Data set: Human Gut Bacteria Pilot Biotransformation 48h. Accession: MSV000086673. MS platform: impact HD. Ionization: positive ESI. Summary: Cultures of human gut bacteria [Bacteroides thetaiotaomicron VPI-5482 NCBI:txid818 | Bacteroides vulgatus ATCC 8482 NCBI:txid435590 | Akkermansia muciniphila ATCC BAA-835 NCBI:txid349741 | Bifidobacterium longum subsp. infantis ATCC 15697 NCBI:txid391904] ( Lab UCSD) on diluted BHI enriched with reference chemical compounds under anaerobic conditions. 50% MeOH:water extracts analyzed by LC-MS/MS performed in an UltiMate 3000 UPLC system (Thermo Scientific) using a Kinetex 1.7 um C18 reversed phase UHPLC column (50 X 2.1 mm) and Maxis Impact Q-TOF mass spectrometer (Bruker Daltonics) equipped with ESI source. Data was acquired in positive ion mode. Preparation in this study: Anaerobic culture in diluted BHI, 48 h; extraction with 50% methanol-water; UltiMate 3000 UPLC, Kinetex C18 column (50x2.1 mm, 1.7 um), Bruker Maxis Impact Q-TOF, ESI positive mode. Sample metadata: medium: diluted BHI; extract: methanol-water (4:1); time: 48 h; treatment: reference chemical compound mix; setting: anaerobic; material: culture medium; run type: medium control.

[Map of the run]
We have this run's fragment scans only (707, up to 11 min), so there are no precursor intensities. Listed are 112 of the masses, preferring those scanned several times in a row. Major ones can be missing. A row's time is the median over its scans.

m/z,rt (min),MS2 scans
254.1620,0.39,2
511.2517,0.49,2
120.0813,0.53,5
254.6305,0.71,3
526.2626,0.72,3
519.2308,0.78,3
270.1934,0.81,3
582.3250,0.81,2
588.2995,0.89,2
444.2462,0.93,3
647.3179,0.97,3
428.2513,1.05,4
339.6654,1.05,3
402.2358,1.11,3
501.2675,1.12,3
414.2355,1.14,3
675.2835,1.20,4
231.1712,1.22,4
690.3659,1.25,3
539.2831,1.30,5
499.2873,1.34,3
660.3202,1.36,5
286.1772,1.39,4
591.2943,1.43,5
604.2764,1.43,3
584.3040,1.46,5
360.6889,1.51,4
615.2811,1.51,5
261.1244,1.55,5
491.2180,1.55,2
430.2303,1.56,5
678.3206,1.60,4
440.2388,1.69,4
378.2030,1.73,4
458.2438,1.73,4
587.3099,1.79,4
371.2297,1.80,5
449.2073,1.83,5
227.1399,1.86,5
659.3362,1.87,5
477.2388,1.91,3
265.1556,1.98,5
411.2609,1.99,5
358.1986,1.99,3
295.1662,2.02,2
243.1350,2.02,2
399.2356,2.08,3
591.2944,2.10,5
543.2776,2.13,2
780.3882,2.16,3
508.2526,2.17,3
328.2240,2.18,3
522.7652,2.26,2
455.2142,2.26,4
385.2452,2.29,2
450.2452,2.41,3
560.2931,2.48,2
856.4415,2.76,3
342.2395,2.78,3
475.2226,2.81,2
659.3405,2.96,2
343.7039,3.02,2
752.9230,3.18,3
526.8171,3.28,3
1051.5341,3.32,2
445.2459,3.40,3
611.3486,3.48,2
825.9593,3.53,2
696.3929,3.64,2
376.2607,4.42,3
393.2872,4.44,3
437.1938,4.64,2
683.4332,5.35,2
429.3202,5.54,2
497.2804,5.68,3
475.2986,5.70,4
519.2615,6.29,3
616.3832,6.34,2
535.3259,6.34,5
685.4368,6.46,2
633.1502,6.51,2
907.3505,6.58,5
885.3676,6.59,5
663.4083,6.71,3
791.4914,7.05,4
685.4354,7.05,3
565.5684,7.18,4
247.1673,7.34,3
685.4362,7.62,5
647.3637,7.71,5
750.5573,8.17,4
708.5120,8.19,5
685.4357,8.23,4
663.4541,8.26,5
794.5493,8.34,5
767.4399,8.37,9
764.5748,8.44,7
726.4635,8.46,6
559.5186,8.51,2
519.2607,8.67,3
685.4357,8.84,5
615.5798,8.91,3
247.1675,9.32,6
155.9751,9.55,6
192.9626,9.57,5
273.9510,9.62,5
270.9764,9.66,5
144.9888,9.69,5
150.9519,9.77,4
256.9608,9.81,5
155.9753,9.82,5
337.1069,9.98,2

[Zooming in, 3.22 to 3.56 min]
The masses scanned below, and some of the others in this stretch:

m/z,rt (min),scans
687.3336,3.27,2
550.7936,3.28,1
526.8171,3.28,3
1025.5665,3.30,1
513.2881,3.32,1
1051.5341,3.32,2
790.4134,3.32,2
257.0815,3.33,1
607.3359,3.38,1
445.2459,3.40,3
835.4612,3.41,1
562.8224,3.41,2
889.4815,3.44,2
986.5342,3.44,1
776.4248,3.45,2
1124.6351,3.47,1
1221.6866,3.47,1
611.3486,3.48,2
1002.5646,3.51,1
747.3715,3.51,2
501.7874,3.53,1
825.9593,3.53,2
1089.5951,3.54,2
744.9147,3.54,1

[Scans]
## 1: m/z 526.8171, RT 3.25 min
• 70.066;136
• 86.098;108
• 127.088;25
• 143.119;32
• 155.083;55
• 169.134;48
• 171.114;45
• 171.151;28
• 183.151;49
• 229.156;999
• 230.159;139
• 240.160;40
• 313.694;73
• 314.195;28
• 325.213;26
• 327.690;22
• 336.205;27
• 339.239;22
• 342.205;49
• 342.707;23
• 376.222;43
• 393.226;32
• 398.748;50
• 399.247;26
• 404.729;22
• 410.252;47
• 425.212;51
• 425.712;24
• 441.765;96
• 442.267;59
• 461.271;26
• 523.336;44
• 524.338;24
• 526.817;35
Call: By mass alone: 155.083 C7H11N2O2+, 86.098 C5H12N+, 70.066 C4H8N+. No formula scored well. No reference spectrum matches.

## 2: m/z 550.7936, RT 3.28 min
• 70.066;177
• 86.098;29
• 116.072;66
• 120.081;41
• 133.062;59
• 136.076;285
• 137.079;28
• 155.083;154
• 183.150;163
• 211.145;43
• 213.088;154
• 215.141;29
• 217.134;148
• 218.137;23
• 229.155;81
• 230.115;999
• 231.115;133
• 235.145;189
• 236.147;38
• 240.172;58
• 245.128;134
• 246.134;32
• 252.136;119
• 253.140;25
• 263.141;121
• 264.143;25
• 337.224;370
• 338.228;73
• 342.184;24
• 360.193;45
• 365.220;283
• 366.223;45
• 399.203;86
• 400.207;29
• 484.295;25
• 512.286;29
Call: By mass alone: 155.083 C7H11N2O2+, 136.076 C8H10NO+, 116.072 C5H10NO2+, 70.066 C4H8N+. No formula scored well. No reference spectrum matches.

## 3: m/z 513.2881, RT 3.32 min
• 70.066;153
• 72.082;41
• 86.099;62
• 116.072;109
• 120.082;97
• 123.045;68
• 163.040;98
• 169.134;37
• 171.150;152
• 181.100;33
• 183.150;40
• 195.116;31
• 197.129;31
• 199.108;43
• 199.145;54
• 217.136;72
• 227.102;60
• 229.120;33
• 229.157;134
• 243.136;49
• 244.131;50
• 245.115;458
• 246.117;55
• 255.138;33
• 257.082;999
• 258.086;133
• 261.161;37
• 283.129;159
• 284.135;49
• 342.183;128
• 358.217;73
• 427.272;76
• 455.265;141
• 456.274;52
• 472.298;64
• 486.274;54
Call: By mass alone: 120.082 C8H10N+, 116.072 C5H10NO2+. No formula scored well. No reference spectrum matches.

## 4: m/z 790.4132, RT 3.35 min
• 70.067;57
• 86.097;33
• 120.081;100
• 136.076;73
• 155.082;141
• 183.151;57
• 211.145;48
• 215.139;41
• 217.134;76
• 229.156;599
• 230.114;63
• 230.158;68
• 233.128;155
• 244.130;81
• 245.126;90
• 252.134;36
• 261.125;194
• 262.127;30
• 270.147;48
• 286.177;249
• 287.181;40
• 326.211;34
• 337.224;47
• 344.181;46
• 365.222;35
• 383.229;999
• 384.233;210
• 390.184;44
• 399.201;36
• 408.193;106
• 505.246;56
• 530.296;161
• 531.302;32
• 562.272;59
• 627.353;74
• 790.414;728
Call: Likely CCC(C)C(NC(=O)C1CCCN1C(=O)CNC(=O)C1CCCN1C(=O)C(Cc1ccccc1)NC(=O)C1CCCN1C(=O)C(N)Cc1ccc(O)cc1)C(=O)O or a close isomer (C41H55N7O9, [M+H]+).

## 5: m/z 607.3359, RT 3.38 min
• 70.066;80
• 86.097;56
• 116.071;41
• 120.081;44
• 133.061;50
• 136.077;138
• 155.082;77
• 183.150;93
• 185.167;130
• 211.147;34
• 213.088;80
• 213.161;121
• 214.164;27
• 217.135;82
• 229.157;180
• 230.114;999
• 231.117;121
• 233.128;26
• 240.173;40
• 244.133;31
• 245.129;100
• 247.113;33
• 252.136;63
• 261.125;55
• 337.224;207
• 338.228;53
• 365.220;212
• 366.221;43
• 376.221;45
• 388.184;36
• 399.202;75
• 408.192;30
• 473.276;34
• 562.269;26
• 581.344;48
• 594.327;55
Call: By mass alone: 136.077 C8H10NO+, 86.097 C5H12N+, 70.066 C4H8N+. No formula scored well. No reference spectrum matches.

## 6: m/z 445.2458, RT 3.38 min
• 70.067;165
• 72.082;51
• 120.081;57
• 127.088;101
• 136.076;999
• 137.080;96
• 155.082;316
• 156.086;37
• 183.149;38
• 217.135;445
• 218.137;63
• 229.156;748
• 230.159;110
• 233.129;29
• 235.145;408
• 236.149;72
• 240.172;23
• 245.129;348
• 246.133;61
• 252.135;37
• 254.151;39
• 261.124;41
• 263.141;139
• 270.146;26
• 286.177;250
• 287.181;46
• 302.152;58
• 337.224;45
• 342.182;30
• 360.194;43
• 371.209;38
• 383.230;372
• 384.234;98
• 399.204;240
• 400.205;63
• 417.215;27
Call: Mass differences fit C2H6O to 399.204. By mass alone: 136.076 C8H10NO+, 127.088 C6H11N2O+, 120.081 C8H10N+, 72.082 C4H10N+. Ranked ion formulas (unconfirmed): C23H33N4O5+, score 0.21. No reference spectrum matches.

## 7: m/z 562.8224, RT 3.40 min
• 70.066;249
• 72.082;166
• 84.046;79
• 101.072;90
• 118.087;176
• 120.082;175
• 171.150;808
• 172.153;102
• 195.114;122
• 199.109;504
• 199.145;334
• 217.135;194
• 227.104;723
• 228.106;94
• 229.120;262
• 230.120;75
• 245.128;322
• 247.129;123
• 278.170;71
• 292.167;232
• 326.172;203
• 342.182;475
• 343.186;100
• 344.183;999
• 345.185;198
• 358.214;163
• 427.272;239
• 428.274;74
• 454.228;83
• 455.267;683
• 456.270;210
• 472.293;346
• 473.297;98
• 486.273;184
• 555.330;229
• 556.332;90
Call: By mass alone: 120.082 C8H10N+, 118.087 C5H12NO2+, 101.072 C4H9N2O+, 84.046 C4H6NO+, 72.082 C4H10N+. No formula scored well. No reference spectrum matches.

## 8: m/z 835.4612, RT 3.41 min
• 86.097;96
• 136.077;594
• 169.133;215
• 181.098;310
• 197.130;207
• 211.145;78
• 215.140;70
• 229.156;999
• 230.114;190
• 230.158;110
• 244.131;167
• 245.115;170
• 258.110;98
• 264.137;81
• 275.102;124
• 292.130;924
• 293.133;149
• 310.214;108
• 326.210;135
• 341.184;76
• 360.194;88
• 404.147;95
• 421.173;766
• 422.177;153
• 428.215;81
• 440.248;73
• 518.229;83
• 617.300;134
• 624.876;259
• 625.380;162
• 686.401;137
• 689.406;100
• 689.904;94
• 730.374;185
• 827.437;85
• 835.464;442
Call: By mass alone: 136.077 C8H10NO+, 86.097 C5H12N+. No formula scored well. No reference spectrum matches.

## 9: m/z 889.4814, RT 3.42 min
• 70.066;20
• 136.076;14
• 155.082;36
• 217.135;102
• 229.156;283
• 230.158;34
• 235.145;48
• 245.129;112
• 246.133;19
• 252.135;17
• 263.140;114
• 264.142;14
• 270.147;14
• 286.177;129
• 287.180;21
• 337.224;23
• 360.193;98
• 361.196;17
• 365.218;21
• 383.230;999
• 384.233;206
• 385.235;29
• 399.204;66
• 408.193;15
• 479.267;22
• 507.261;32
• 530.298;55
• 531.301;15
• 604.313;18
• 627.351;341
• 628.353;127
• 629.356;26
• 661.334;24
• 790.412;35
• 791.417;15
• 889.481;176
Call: [M+H]+ of C46H64N8O10; a weak lead is CCC(C)C(NC(=O)C1CCCN1C(=O)CNC(=O)C1CCCN1C(=O)C(Cc1ccccc1)NC(=O)C1CCCN1C(=O)C(Cc1ccc(O)cc1)NC(=O)C(N)C(C)C)C(=O)O or something close to it. Class: Carboxylic acids and derivatives.
Candidates for C46H64N8O10 [M+H]+, with the chance of each: CCC(C)C(NC(=O)C1CCCN1C(=O)CNC(=O)C1CCCN1C(=O)C(Cc1ccccc1)NC(=O)C1CCCN1C(=O)C(Cc1ccc(O)cc1)NC(=O)C(N)C(C)C)C(=O)O: 0.38 | other: 0.62

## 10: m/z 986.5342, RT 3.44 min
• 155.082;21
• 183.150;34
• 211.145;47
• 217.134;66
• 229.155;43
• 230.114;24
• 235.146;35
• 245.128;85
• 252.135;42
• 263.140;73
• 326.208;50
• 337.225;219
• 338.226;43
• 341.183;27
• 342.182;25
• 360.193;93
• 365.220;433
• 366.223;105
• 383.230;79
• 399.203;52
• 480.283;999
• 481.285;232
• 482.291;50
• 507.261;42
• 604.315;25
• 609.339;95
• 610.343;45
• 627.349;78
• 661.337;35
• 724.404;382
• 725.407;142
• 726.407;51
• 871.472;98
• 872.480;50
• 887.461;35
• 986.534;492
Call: [M+H]+ of C51H71N9O11; a weak lead is CCC(C)C(NC(=O)C1CCCN1C(=O)CNC(=O)C1CCCN1C(=O)C(Cc1ccccc1)NC(=O)C1CCCN1C(=O)C(Cc1ccc(O)cc1)NC(=O)C(N)C(C)C)C(=O)N1CCCC1C(=O)O or something close to it.

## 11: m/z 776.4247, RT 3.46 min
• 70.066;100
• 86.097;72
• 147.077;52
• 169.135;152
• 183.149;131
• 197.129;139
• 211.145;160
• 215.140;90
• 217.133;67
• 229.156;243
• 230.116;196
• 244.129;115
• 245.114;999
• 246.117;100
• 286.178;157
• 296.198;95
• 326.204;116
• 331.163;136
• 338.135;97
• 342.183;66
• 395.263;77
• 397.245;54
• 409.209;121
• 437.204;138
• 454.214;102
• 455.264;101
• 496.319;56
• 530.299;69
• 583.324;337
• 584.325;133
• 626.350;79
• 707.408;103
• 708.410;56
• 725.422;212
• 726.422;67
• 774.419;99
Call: By mass alone: 169.135 C9H17N2O+, 147.077 C5H11N2O3+, 86.097 C5H12N+, 70.066 C4H8N+. No formula scored well. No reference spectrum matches.

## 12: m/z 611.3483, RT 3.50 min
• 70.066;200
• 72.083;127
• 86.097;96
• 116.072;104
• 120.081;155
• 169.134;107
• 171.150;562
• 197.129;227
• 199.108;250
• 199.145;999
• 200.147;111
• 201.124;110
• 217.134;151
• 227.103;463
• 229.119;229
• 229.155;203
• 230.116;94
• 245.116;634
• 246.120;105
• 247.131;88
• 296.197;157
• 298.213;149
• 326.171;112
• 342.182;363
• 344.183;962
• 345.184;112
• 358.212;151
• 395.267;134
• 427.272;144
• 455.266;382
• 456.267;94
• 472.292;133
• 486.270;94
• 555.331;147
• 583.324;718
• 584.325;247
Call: By mass alone: 120.081 C8H10N+, 116.072 C5H10NO2+, 86.097 C5H12N+, 70.066 C4H8N+. No formula scored well. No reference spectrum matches.

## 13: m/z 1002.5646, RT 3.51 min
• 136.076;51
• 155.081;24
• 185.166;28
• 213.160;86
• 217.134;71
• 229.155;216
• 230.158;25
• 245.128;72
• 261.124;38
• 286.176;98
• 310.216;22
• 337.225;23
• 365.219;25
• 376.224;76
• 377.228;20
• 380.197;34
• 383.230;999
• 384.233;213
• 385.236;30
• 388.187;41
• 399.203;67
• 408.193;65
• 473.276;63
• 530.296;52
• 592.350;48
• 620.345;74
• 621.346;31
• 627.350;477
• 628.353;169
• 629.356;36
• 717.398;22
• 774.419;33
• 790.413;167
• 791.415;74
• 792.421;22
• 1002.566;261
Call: Ion C52H76N9O11+, likely [M+H]+ of C52H75N9O11; structure open.

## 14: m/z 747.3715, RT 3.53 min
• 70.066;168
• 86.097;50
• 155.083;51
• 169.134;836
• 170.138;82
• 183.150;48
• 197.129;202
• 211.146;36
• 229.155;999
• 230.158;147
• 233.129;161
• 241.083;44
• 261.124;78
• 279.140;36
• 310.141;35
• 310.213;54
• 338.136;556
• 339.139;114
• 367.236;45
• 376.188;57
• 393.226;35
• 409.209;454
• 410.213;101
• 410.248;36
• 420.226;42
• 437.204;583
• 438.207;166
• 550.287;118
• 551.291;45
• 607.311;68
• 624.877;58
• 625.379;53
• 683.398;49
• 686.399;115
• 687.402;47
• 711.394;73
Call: Ion C39H51N6O9+, likely [M+H]+ of C39H50N6O9; structure open. A better scan would help confirm this.

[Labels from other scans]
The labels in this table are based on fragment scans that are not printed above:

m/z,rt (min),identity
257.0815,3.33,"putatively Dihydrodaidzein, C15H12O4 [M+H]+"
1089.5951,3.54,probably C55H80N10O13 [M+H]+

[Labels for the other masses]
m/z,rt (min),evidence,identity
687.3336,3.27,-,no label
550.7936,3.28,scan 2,no label
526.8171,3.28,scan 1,no label
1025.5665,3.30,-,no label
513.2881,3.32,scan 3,no label
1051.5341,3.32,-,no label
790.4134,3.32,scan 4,"likely CCC(C)C(NC(=O)C1CCCN1C(=O)CNC(=O)C1CCCN1C(=O)C(Cc1ccccc1)NC(=O)C1CCCN1C(=O)C(N)Cc1ccc(O)cc1)C(=O)O or an isomer, C41H55N7O9 [M+H]+"
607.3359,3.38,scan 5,no label
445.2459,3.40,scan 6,no label
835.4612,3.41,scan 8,no label
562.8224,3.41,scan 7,no label
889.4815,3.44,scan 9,"tentatively CCC(C)C(NC(=O)C1CCCN1C(=O)CNC(=O)C1CCCN1C(=O)C(Cc1ccccc1)NC(=O)C1CCCN1C(=O)C(Cc1ccc(O)cc1)NC(=O)C(N)C(C)C)C(=O)O or an isomer, C46H64N8O10 [M+H]+"
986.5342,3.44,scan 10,"tentatively CCC(C)C(NC(=O)C1CCCN1C(=O)CNC(=O)C1CCCN1C(=O)C(Cc1ccccc1)NC(=O)C1CCCN1C(=O)C(Cc1ccc(O)cc1)NC(=O)C(N)C(C)C)C(=O)N1CCCC1C(=O)O or an isomer, C51H71N9O11 [M+H]+"
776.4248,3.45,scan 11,no label
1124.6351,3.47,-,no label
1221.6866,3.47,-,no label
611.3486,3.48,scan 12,no label
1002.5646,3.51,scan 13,probably C52H75N9O11 [M+H]+
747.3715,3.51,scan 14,probably C39H50N6O9 [M+H]+
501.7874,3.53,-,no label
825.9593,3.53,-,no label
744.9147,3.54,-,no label